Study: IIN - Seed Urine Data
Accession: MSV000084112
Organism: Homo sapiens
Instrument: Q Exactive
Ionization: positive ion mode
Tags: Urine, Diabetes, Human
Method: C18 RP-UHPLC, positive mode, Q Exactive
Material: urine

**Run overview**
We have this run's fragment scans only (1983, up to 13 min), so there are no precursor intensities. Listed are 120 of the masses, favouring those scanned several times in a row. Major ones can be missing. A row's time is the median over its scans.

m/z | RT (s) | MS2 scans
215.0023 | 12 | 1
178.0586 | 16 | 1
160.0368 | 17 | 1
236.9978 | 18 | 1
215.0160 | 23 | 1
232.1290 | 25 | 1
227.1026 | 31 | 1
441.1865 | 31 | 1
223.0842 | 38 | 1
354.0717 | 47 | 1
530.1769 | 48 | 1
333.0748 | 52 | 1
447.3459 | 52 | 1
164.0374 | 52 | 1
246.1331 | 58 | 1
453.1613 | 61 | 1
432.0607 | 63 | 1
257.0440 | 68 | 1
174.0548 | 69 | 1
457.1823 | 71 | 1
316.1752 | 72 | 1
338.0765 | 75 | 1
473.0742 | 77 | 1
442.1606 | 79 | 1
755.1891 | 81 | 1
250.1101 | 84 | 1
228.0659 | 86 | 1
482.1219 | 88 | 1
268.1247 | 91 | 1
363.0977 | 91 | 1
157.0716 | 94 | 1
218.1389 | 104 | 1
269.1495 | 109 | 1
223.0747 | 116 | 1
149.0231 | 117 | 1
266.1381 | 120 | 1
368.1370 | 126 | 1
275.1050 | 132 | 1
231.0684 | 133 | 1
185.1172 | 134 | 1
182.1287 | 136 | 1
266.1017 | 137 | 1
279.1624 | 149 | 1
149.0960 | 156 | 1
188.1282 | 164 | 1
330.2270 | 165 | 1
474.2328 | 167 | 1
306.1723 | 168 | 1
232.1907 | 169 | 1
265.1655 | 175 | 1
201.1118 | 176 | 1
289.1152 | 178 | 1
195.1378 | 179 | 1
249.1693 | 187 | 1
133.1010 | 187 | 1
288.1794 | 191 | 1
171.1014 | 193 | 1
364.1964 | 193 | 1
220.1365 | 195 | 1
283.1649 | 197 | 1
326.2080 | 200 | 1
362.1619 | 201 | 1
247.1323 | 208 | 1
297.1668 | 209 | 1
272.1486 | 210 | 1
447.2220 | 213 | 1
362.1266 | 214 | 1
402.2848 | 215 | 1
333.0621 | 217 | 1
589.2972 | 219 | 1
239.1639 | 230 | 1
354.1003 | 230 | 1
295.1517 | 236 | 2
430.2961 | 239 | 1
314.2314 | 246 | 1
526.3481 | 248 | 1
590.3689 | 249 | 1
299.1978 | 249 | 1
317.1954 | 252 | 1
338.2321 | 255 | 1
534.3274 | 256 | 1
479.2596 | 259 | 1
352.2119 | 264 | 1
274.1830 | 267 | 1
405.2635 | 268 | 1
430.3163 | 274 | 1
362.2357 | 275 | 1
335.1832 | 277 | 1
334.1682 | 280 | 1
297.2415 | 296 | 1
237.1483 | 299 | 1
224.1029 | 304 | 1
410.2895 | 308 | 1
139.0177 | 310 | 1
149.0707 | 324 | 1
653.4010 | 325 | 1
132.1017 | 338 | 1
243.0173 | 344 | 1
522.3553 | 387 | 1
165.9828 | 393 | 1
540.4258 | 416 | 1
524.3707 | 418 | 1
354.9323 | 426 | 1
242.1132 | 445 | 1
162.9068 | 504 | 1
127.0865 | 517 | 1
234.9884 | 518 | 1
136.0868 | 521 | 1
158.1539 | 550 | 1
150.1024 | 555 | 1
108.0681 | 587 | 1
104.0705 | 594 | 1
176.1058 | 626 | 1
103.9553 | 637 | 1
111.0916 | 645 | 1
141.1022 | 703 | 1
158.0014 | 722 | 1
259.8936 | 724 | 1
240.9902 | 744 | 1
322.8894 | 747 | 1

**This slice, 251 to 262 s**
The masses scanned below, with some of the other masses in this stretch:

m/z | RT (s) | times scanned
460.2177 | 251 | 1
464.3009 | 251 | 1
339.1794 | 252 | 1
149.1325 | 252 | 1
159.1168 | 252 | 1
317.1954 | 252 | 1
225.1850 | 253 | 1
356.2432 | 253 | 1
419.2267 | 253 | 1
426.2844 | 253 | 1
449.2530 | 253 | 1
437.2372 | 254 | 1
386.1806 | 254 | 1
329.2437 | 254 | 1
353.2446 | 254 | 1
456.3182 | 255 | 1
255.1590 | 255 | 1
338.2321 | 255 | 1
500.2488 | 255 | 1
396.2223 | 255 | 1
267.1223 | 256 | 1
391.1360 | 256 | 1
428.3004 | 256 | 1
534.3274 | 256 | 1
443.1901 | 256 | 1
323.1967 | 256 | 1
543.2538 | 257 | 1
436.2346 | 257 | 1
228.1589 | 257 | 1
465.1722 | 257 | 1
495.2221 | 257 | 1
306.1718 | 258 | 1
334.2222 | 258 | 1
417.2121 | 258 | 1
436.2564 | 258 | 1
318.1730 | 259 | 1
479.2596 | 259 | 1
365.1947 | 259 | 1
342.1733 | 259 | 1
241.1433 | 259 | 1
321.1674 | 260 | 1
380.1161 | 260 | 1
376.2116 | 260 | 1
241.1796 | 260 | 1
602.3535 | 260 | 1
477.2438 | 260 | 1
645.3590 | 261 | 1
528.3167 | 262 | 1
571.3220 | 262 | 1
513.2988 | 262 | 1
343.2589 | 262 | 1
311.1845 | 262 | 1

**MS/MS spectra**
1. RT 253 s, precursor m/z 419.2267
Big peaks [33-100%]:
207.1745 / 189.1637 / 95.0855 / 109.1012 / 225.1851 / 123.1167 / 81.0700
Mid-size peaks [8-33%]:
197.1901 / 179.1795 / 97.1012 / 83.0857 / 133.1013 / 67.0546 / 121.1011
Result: Ion C20H35O9+, likely [M+H]+ of C20H34O9; structure open.
Peak formulas, by exact mass:
- 225.1851 = C14H25O2+
- 207.1745 = C14H23O+
- 197.1901 = C13H25O+
- 189.1637 = C14H21+
- 179.1795 = C13H23+
- 133.1013 = C10H13+
- 123.1167 = C9H15+
- 121.1011 = C9H13+
- 109.1012 = C8H13+
- 97.1012 = C7H13+
- 95.0855 = C7H11+
- 83.0857 = C6H11+
- 81.0700 = C6H9+
- 67.0546 = C5H7+

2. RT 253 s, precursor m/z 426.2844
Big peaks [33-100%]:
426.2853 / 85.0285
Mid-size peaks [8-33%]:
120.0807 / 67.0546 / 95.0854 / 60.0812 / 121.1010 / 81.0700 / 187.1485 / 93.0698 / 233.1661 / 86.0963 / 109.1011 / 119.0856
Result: Lipid: CAR 16:3;O2 (C23H39NO6, [M+H]+). Only the carbons, unsaturation and extra oxygens of the chain are known.
Peak formulas, by exact mass:
- 426.2853 = precursor
- 187.1485 = C14H19+
- 121.1010 = C9H13+
- 120.0807 = C8H10N+
- 119.0856 = C9H11+
- 109.1011 = C8H13+
- 95.0854 = C7H11+
- 93.0698 = C7H9+
- 86.0963 = C5H12N+
- 85.0285 = C4H5O2+
- 81.0700 = C6H9+
- 67.0546 = C5H7+
- 60.0812 = C3H10N+

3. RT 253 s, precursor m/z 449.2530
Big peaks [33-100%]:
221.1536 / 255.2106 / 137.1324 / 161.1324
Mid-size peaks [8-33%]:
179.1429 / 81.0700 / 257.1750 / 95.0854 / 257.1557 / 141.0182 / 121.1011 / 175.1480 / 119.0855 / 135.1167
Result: Composition C25H37O7+; not identified further. Class: Steroids and steroid derivatives.
Peak formulas, by exact mass:
- 257.1750 = C14H25O4+
- 255.2106 = C19H27+
- 221.1536 = C14H21O2+
- 179.1429 = C12H19O+
- 175.1480 = C13H19+
- 161.1324 = C12H17+
- 141.0182 = C6H5O4+
- 137.1324 = C10H17+
- 135.1167 = C10H15+
- 121.1011 = C9H13+
- 119.0855 = C9H11+
- 95.0854 = C7H11+
- 81.0700 = C6H9+

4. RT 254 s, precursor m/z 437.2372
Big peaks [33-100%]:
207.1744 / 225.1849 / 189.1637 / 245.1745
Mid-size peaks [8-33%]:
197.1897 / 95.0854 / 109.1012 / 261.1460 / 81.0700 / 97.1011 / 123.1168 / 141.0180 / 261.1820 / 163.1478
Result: Ion C20H37O10+, likely [M+H]+ of C20H36O10; structure open. Class: Fatty Acyls.
Peak formulas, by exact mass:
- 245.1745 = C13H25O4+
- 225.1849 = C14H25O2+
- 207.1744 = C14H23O+
- 197.1897 = C13H25O+
- 189.1637 = C14H21+
- 163.1478 = C12H19+
- 141.0180 = C6H5O4+
- 123.1168 = C9H15+
- 109.1012 = C8H13+
- 97.1011 = C7H13+
- 95.0854 = C7H11+
- 81.0700 = C6H9+

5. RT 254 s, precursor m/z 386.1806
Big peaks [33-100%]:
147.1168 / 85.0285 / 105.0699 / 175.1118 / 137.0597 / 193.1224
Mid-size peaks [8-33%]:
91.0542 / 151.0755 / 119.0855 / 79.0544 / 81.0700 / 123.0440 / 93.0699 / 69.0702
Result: Ion C18H28NO8+, likely [M+NH4]+ of C18H24O8; structure open. Class: Organooxygen compounds.
Peak formulas, by exact mass:
- 193.1224 = C12H17O2+
- 175.1118 = C12H15O+
- 151.0755 = C9H11O2+
- 147.1168 = C11H15+
- 137.0597 = C8H9O2+
- 123.0440 = C7H7O2+
- 119.0855 = C9H11+
- 105.0699 = C8H9+
- 93.0699 = C7H9+
- 91.0542 = C7H7+
- 85.0285 = C4H5O2+
- 81.0700 = C6H9+
- 79.0544 = C6H7+
- 69.0702 = C5H9+

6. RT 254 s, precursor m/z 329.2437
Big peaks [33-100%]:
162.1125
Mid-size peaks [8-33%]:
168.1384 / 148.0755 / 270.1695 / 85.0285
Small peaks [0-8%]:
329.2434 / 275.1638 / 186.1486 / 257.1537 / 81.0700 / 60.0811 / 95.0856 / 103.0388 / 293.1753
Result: Tentative composition C17H33N2O4+.
Structure candidates for C17H32N2O4 [M+H]+, most likely first:
- C[N+](C)(C)CC(CC(=O)[O-])OC(=O)CC1(CCN)CCCCC1 (in silico) 9%
- CCCCCCCC(=N)CC(=O)OC(CC(=O)[O-])C[N+](C)(C)C (in silico) 5%
- something else 86%
Peak formulas, by exact mass:
- 329.2434 = precursor
- 270.1695 = C14H24NO4+ loss of C3H9N
- 186.1486 = C10H20NO2+
- 168.1384 = C10H18NO+
- 162.1125 = C7H16NO3+
- 148.0755 = C9H10NO+
- 95.0856 = C7H11+
- 85.0285 = C4H5O2+
- 81.0700 = C6H9+
- 60.0811 = C3H10N+

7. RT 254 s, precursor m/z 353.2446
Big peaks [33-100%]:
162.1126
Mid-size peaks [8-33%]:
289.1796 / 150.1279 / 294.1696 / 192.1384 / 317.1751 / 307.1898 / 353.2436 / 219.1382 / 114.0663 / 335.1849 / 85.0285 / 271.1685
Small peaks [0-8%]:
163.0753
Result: Low-mass fragments fit 162.1126 C7H16NO3+, 150.1279 C10H16N+, 114.0663 C4H8N3O+, 85.0285 C4H5O2+.

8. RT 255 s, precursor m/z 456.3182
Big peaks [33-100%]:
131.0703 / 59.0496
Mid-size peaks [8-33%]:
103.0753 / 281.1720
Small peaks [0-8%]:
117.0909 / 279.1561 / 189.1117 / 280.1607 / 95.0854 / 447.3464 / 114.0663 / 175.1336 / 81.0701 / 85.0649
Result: Tentative composition C21H46NO9+. This scan alone may not settle the call.
Structure candidates for C21H42O9 [M+NH4]+, most likely first:
- CC(O)COC(C)COC(C)COC(C)COC(C)COC(C)COC(C)C(=O)O (in silico) 10%
- CC(O)COC(C)COC(C)COC(C)COC(C)COC(C)COCCC(=O)O 3%
- something else 87%
Peak formulas, by exact mass:
- 189.1117 = C9H17O4+
- 131.0703 = C6H11O3+
- 117.0909 = C6H13O2+
- 103.0753 = C5H11O2+
- 59.0496 = C3H7O+

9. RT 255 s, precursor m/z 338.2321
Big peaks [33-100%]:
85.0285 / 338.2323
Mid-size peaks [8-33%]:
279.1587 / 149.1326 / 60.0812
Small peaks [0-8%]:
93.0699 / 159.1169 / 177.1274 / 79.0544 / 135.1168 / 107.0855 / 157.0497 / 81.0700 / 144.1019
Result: acylcarnitine; CAR 12:3; C19H31NO4; [M+H]+.
Peak formulas, by exact mass:
- 338.2323 = precursor
- 279.1587 = C16H23O4+ loss of C3H9N
- 177.1274 = C12H17O+
- 159.1169 = C12H15+
- 149.1326 = C11H17+
- 135.1168 = C10H15+
- 93.0699 = C7H9+
- 85.0285 = C4H5O2+
- 79.0544 = C6H7+
- 60.0812 = C3H10N+

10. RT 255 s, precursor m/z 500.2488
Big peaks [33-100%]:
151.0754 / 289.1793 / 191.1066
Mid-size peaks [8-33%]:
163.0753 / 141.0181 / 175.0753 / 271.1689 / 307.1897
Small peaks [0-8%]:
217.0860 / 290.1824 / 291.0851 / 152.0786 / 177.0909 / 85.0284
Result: Ion C24H38NO10+, likely [M+NH4]+ of C24H34O10; structure open.
Peak formulas, by exact mass:
- 307.1897 = C18H27O4+
- 289.1793 = C18H25O3+
- 271.1689 = C18H23O2+
- 217.0860 = C13H13O3+
- 191.1066 = C12H15O2+
- 177.0909 = C11H13O2+
- 175.0753 = C11H11O2+
- 163.0753 = C10H11O2+
- 151.0754 = C9H11O2+
- 141.0181 = C6H5O4+

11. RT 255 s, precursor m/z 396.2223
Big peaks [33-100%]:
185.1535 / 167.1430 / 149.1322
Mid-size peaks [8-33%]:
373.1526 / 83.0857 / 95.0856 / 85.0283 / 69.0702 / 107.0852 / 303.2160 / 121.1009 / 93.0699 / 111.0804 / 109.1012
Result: Ion C17H34NO9+, likely [M+NH4]+ of C17H30O9; structure open.
Peak formulas, by exact mass:
- 303.2160 = C16H31O5+ loss of CH3NO4
- 185.1535 = C11H21O2+
- 167.1430 = C11H19O+
- 149.1322 = C11H17+
- 121.1009 = C9H13+
- 111.0804 = C7H11O+
- 109.1012 = C8H13+
- 107.0852 = C8H11+
- 95.0856 = C7H11+
- 93.0699 = C7H9+
- 85.0283 = C4H5O2+
- 83.0857 = C6H11+
- 69.0702 = C5H9+

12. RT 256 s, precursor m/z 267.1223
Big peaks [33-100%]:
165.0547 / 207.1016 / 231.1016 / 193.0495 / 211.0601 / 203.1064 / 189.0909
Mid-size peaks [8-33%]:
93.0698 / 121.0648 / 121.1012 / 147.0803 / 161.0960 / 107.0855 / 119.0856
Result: Composition C14H19O5+; not identified further.
Peak formulas, by exact mass:
- 231.1016 = C14H15O3+ loss of 2 H2O
- 211.0601 = C10H11O5+ loss of C4H8
- 207.1016 = C12H15O3+ loss of C2H4O2
- 203.1064 = C13H15O2+ loss of CH2O2 + H2O
- 193.0495 = C10H9O4+ loss of C4H10O
- 189.0909 = C12H13O2+ loss of C2H6O3
- 165.0547 = C9H9O3+
- 161.0960 = C11H13O+
- 147.0803 = C10H11O+
- 121.1012 = C9H13+
- 121.0648 = C8H9O+
- 119.0856 = C9H11+
- 107.0855 = C8H11+
- 93.0698 = C7H9+

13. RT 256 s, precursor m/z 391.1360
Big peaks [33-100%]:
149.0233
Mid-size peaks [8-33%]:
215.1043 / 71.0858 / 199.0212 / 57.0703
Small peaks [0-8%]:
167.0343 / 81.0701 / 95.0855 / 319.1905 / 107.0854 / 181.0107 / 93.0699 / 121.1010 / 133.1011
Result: Appears at about the same time as scan 5, and the two masses fit one molecule, C18H24O8, as [M+NH4]+ there and [M+Na]+ here. So this ion is probably C18H24NaO8+.
Peak formulas, by exact mass:
- 215.1043 = C12H16NaO2+
- 199.0212 = C6H8NaO6+
- 167.0343 = C8H7O4+
- 149.0233 = C8H5O3+
- 71.0858 = C5H11+
- 57.0703 = C4H9+

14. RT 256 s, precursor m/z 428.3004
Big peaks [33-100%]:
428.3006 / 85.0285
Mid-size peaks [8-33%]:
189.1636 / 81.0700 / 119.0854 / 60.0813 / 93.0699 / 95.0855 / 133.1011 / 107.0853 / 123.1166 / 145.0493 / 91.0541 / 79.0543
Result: Fragments are those of a acylcarnitine. Mass fits CAR 16:2;O2, C23H41NO6, as [M+H]+.
Peak formulas, by exact mass:
- 428.3006 = precursor
- 189.1636 = C14H21+
- 145.0493 = C6H9O4+
- 133.1011 = C10H13+
- 123.1166 = C9H15+
- 119.0854 = C9H11+
- 107.0853 = C8H11+
- 95.0855 = C7H11+
- 93.0699 = C7H9+
- 91.0541 = C7H7+
- 85.0285 = C4H5O2+
- 81.0700 = C6H9+
- 79.0543 = C6H7+
- 60.0813 = C3H10N+

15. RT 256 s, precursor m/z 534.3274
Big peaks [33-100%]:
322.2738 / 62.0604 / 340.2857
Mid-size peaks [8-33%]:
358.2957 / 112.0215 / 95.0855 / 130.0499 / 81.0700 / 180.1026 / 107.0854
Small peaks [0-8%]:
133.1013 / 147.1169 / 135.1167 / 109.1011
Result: Ion C26H48NO10+, likely [M+H]+ of C26H47NO10; structure open.
Peak formulas, by exact mass:
- 358.2957 = C20H40NO4+
- 340.2857 = C20H38NO3+
- 322.2738 = C20H36NO2+
- 180.1026 = C10H14NO2+
- 147.1169 = C11H15+
- 135.1167 = C10H15+
- 133.1013 = C10H13+
- 130.0499 = C5H8NO3+
- 109.1011 = C8H13+
- 107.0854 = C8H11+
- 95.0855 = C7H11+
- 81.0700 = C6H9+
- 62.0604 = C2H8NO+

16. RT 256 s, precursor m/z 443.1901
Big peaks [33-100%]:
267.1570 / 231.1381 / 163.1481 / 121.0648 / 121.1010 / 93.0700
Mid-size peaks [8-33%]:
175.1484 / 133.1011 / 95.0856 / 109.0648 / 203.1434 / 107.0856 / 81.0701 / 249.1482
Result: Tentative composition C21H31O10+. Another ion of the same compound would help confirm this.
Peak formulas, by exact mass:
- 249.1482 = C15H21O3+
- 231.1381 = C15H19O2+
- 203.1434 = C14H19O+
- 175.1484 = C13H19+
- 163.1481 = C12H19+
- 133.1011 = C10H13+
- 121.1010 = C9H13+
- 121.0648 = C8H9O+
- 109.0648 = C7H9O+
- 107.0856 = C8H11+
- 95.0856 = C7H11+
- 93.0700 = C7H9+
- 81.0701 = C6H9+

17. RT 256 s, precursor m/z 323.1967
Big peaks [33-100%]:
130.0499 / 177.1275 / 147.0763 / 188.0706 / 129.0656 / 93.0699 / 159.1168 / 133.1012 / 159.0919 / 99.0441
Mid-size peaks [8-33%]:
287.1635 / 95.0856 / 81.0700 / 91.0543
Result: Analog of FA 10:2 amide of glutamine; mass difference +26.0157, +C2H2. Formula C17H26N2O4, [M+H]+. Treat the relationship as a lead only.
Peak formulas, by exact mass:
- 177.1275 = C12H17O+
- 159.1168 = C12H15+
- 147.0763 = C5H11N2O3+
- 133.1012 = C10H13+
- 130.0499 = C5H8NO3+
- 129.0656 = C5H9N2O2+
- 95.0856 = C7H11+
- 93.0699 = C7H9+
- 91.0543 = C7H7+
- 81.0700 = C6H9+

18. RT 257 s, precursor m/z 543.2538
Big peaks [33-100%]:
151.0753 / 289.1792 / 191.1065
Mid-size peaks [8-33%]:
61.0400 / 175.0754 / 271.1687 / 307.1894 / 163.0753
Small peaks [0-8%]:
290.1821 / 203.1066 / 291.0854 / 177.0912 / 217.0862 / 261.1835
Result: Tentative formulas, best first: C25H39N2O11+ 0.40.

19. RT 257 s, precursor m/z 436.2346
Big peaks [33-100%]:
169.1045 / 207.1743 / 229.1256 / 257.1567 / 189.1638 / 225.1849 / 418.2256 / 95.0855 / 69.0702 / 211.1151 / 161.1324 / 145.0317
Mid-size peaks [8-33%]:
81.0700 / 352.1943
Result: Losses from the precursor: H2O to 418.2256. Low-mass fragments fit 161.1324 C12H17+, 95.0855 C7H11+, 81.0700 C6H9+, 69.0702 C5H9+. Tentative formulas, best first: C20H38NO7S+ 0.18.

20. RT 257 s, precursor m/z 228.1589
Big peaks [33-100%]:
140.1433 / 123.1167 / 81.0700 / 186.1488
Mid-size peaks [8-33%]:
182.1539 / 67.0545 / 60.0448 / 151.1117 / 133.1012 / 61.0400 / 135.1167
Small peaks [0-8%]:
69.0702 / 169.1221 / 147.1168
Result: Ion C12H22NO3+, likely [M+H]+ of C12H21NO3; structure open. Class: Carboxylic acids and derivatives.
Structure candidates for C12H21NO3 [M+H]+, most likely first:
- CCCCCC=CCC(NC(C)=O)C(=O)O (in silico) 13%
- something else 87%
Peak formulas, by exact mass:
- 186.1488 = C10H20NO2+ loss of C2H2O
- 182.1539 = C11H20NO+ loss of CH2O2
- 169.1221 = C10H17O2+ loss of C2H5NO
- 151.1117 = C10H15O+ loss of C2H7NO2
- 147.1168 = C11H15+
- 140.1433 = C9H18N+ loss of C3H4O3
- 135.1167 = C10H15+ loss of C2H7NO3
- 133.1012 = C10H13+
- 123.1167 = C9H15+
- 81.0700 = C6H9+
- 69.0702 = C5H9+
- 67.0545 = C5H7+
- 60.0448 = C2H6NO+

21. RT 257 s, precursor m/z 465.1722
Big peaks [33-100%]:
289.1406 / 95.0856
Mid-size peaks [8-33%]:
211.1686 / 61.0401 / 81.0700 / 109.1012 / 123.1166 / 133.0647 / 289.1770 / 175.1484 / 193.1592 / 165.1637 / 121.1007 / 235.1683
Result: Ion C21H30NaO10+, likely [M+Na]+ of C21H30O10; structure open.
Peak formulas, by exact mass:
- 289.1770 = C16H26NaO3+
- 289.1406 = C15H22NaO4+
- 235.1683 = C15H23O2+
- 211.1686 = C13H23O2+
- 193.1592 = C13H21O+
- 175.1484 = C13H19+
- 165.1637 = C12H21+
- 133.0647 = C9H9O+
- 123.1166 = C9H15+
- 121.1007 = C9H13+
- 109.1012 = C8H13+
- 95.0856 = C7H11+
- 81.0700 = C6H9+

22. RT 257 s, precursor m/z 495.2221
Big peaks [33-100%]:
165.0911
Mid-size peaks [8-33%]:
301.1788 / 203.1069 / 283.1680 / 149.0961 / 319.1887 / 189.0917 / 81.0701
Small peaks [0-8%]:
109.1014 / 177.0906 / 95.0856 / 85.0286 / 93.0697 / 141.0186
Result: Composition C25H35O10+; not identified further.
Peak formulas, by exact mass:
- 301.1788 = C19H25O3+
- 283.1680 = C19H23O2+
- 203.1069 = C13H15O2+
- 189.0917 = C12H13O2+
- 177.0906 = C11H13O2+
- 165.0911 = C10H13O2+
- 149.0961 = C10H13O+
- 141.0186 = C6H5O4+
- 109.1014 = C8H13+
- 95.0856 = C7H11+
- 93.0697 = C7H9+
- 85.0286 = C4H5O2+
- 81.0701 = C6H9+

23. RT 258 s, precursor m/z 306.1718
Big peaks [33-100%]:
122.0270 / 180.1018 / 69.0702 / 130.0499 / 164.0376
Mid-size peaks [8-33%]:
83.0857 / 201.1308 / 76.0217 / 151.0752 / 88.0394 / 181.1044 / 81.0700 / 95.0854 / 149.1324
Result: Tentative formulas, best first: C14H28NO4S+ 0.79. Top candidate: [M+H]+ of C14H27NO4S. Assuming C14H28NO4S+: peaks explained: 201.1308 C11H21OS+, 164.0376 C5H10NO3S+, 151.0752 C9H11O2+, 149.1324 C11H17+, 130.0499 C5H8NO3+, 122.0270 C3H8NO2S+, 95.0854 C7H11+, 88.0394 C3H6NO2+, 83.0857 C6H11+, 81.0700 C6H9+, 76.0217 C2H6NS+, 69.0702 C5H9+. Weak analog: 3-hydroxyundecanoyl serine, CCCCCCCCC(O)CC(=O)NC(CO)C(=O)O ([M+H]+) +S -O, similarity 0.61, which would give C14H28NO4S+.

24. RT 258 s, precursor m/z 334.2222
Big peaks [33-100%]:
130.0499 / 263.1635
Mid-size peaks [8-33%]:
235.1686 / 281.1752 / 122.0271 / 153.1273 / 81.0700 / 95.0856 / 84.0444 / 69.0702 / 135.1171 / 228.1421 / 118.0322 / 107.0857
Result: Tentative composition C16H32NO6+. The call may need more than this one scan.
Peak formulas, by exact mass:
- 281.1752 = C16H25O4+ loss of 2 H2O + NH3
- 263.1635 = C16H23O3+
- 235.1686 = C15H23O2+
- 153.1273 = C10H17O+
- 135.1171 = C10H15+
- 107.0857 = C8H11+
- 95.0856 = C7H11+
- 81.0700 = C6H9+
- 69.0702 = C5H9+

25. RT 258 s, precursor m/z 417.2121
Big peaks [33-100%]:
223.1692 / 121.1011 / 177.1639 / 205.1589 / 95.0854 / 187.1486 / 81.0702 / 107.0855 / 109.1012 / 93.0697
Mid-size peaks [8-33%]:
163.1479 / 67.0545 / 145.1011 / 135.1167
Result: Tentative composition C20H33O9+.
Peak formulas, by exact mass:
- 223.1692 = C14H23O2+
- 205.1589 = C14H21O+
- 187.1486 = C14H19+
- 177.1639 = C13H21+
- 163.1479 = C12H19+
- 145.1011 = C11H13+
- 135.1167 = C10H15+
- 121.1011 = C9H13+
- 109.1012 = C8H13+
- 107.0855 = C8H11+
- 95.0854 = C7H11+
- 93.0697 = C7H9+
- 81.0702 = C6H9+
- 67.0545 = C5H7+

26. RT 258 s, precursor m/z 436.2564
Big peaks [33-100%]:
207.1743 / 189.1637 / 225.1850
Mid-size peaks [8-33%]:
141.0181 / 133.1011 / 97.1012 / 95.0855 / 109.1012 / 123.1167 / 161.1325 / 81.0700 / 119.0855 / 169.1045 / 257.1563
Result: Ion C20H38NO9+, likely [M+NH4]+ of C20H34O9; structure open.
Peak formulas, by exact mass:
- 225.1850 = C14H25O2+
- 207.1743 = C14H23O+
- 189.1637 = C14H21+
- 161.1325 = C12H17+
- 141.0181 = C6H5O4+
- 133.1011 = C10H13+
- 123.1167 = C9H15+
- 119.0855 = C9H11+
- 109.1012 = C8H13+
- 97.1012 = C7H13+
- 95.0855 = C7H11+
- 81.0700 = C6H9+

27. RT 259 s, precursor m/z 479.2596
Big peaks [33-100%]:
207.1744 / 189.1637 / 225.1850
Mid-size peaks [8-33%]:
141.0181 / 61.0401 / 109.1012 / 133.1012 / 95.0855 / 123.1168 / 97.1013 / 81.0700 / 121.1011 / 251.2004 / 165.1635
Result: Low-mass fragments fit 165.1635 C12H21+, 133.1012 C10H13+, 123.1168 C9H15+, 121.1011 C9H13+, 109.1012 C8H13+, 97.1013 C7H13+, 95.0855 C7H11+, 81.0700 C6H9+. Tentative formulas, best first: C21H39N2O10+ 0.48.

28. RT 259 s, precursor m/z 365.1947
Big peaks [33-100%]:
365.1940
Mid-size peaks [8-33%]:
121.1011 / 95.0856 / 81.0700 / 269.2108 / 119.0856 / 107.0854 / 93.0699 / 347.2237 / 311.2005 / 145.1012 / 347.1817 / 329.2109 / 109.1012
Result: Tentative composition C20H29O6+.
Peak formulas, by exact mass:
- 365.1940 = precursor
- 145.1012 = C11H13+
- 121.1011 = C9H13+
- 119.0856 = C9H11+
- 109.1012 = C8H13+
- 107.0854 = C8H11+
- 95.0856 = C7H11+
- 93.0699 = C7H9+
- 81.0700 = C6H9+

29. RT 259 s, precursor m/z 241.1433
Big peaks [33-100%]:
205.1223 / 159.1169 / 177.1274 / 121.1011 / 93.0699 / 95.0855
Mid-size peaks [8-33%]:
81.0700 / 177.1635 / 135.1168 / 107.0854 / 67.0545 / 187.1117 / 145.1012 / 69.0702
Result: Level 3: related to the [M+H]+ ion of Brassylic acid, O=C(O)CCCCCCCCCCCC(=O)O, with -H4 (-4.0313 Da). That gives C13H20O4 ([M+H]+). The formula is firmer than the structure.
Peak formulas, by exact mass:
- 205.1223 = C13H17O2+ loss of 2 H2O
- 187.1117 = C13H15O+ loss of 3 H2O
- 177.1274 = C12H17O+ loss of CH2O2 + H2O
- 159.1169 = C12H15+
- 145.1012 = C11H13+
- 135.1168 = C10H15+
- 121.1011 = C9H13+
- 107.0854 = C8H11+
- 95.0855 = C7H11+
- 93.0699 = C7H9+
- 81.0700 = C6H9+
- 69.0702 = C5H9+
- 67.0545 = C5H7+

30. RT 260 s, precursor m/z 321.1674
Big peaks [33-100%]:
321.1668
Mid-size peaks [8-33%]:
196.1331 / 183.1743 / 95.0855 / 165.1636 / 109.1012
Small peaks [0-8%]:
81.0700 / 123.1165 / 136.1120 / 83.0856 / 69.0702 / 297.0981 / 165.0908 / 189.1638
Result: Tentative composition C16H26NaO5+. Another ion of the same compound would help confirm this.
Peak formulas, by exact mass:
- 321.1668 = precursor
- 189.1638 = C14H21+
- 183.1743 = C12H23O+
- 165.1636 = C12H21+
- 165.0908 = C10H13O2+
- 123.1165 = C9H15+
- 109.1012 = C8H13+
- 95.0855 = C7H11+
- 83.0856 = C6H11+
- 81.0700 = C6H9+
- 69.0702 = C5H9+

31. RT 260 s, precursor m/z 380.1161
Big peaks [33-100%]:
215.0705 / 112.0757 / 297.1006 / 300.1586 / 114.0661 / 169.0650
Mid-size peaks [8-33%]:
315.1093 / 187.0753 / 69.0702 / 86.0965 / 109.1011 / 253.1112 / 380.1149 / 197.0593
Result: Tentative composition C18H22NO6S+. This scan alone may not settle the call.
Peak formulas, by exact mass:
- 380.1149 = precursor
- 315.1093 = C17H17NO5+•
- 300.1586 = C18H22NO3+ loss of SO3
- 297.1006 = C17H15NO4+•
- 215.0705 = C13H11O3+
- 197.0593 = C13H9O2+
- 187.0753 = C12H11O2+
- 169.0650 = C12H9O+
- 112.0757 = C6H10NO+
- 109.1011 = C8H13+
- 86.0965 = C5H12N+
- 69.0702 = C5H9+

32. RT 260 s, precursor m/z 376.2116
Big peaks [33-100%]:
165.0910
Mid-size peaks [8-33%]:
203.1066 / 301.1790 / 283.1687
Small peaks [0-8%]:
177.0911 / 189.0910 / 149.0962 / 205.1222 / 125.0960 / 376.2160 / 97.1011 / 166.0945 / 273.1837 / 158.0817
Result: Composition C21H30NO5+; not identified further.
Peak formulas, by exact mass:
- 376.2160 = precursor
- 301.1790 = C19H25O3+ loss of C2H5NO2
- 283.1687 = C19H23O2+ loss of C2H7NO3
- 273.1837 = C18H25O2+
- 205.1222 = C13H17O2+
- 203.1066 = C13H15O2+
- 189.0910 = C12H13O2+
- 177.0911 = C11H13O2+
- 165.0910 = C10H13O2+
- 158.0817 = C7H12NO3+
- 149.0962 = C10H13O+
- 125.0960 = C8H13O+
- 97.1011 = C7H13+

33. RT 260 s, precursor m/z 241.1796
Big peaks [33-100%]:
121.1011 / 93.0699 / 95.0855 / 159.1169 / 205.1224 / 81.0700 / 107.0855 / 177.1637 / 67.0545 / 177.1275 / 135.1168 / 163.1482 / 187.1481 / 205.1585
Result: Composition C14H25O3+; not identified further. Another ion of the same compound would help confirm this.
Peak formulas, by exact mass:
- 205.1585 = C14H21O+ loss of 2 H2O
- 187.1481 = C14H19+ loss of 3 H2O
- 177.1637 = C13H21+ loss of CH2O2 + H2O
- 177.1275 = C12H17O+
- 163.1482 = C12H19+ loss of C2H6O3
- 159.1169 = C12H15+
- 135.1168 = C10H15+
- 121.1011 = C9H13+
- 107.0855 = C8H11+
- 95.0855 = C7H11+
- 93.0699 = C7H9+
- 81.0700 = C6H9+
- 67.0545 = C5H7+

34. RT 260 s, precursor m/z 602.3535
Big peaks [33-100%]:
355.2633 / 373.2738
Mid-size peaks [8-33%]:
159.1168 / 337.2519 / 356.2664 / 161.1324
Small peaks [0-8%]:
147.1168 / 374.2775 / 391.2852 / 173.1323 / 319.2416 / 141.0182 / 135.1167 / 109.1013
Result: Composition C30H52NO11+; not identified further.

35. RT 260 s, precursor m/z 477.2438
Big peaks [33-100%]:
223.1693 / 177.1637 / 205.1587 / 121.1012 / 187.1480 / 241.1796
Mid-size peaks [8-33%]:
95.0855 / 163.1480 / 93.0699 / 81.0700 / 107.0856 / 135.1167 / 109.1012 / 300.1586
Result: Tentative formulas, best first: C21H37N2O10+ 0.62. Assuming C21H37N2O10+: assigned product ions: 300.1586 C18H22NO3+, 241.1796 C14H25O3+, 223.1693 C14H23O2+, 205.1587 C14H21O+, 187.1480 C14H19+, 177.1637 C13H21+, 163.1480 C12H19+, 135.1167 C10H15+, 121.1012 C9H13+, 109.1012 C8H13+, 107.0856 C8H11+, 95.0855 C7H11+, 93.0699 C7H9+, 81.0700 C6H9+.

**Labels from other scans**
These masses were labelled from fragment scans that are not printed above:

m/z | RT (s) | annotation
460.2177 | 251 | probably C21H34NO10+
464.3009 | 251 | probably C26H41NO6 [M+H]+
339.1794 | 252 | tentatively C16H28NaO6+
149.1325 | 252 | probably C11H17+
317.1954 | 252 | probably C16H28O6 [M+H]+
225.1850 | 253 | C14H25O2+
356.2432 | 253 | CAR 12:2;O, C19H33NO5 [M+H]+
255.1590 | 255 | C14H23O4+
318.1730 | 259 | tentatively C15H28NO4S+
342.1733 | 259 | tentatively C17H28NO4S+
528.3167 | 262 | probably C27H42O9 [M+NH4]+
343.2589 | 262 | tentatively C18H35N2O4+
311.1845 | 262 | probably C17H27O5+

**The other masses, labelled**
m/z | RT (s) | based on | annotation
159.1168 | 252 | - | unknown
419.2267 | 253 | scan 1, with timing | probably [M+H-H2O]+ of the molecule that gives 437.2372 (C20H36O10)
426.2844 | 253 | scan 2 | CAR 16:3;O2, C23H39NO6 [M+H]+
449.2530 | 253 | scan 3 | C25H37O7+
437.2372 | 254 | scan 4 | probably C20H36O10 [M+H]+
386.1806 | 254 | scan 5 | probably C18H24O8 [M+NH4]+
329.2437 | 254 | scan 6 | tentatively C17H33N2O4+
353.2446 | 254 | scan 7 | unknown
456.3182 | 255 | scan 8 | tentatively C21H46NO9+
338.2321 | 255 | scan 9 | CAR 12:3, C19H31NO4 [M+H]+
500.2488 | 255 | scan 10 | probably C24H34O10 [M+NH4]+
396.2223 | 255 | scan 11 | probably C17H30O9 [M+NH4]+
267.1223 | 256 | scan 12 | C14H19O5+
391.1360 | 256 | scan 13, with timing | probably [M+Na]+ of the molecule that gives 386.1806 (C18H24O8)
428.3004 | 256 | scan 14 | CAR 16:2;O2, C23H41NO6 [M+H]+
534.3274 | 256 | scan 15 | probably C26H47NO10 [M+H]+
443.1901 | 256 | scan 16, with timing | probably [M+H]+ of the molecule that gives 465.1722 (C21H30O10)
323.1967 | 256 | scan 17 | probably C17H26N2O4 [M+H]+
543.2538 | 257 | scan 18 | unknown
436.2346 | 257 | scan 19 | unknown
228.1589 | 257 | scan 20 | probably C12H21NO3 [M+H]+
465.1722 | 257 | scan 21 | probably C21H30O10 [M+Na]+
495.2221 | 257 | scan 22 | C25H35O10+
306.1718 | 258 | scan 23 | unknown
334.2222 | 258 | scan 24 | tentatively C16H32NO6+
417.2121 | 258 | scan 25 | tentatively C20H33O9+
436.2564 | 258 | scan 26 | probably C20H34O9 [M+NH4]+
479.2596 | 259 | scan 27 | unknown
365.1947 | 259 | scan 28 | tentatively C20H29O6+
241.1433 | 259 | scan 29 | probably C13H20O4 [M+H]+
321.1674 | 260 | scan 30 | tentatively C16H26NaO5+
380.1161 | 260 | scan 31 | tentatively C18H22NO6S+
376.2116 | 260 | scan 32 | C21H30NO5+
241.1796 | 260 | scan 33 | probably C14H25O3+
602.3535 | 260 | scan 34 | probably C30H52NO11+
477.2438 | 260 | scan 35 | unknown
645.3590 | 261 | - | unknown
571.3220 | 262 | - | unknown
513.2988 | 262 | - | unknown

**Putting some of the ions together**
- At 254 s, 2 masses probably come from one molecule, C20H36O10: 437.2372 [M+H]+ and 419.2267 [M+H-H2O]+.
- At 254 s, 2 masses probably come from one molecule, C18H24O8: 386.1806 [M+NH4]+ and 391.1360 [M+Na]+.
- At 257 s, 2 masses probably come from one molecule, C21H30O10: 465.1722 [M+Na]+ and 443.1901 [M+H]+.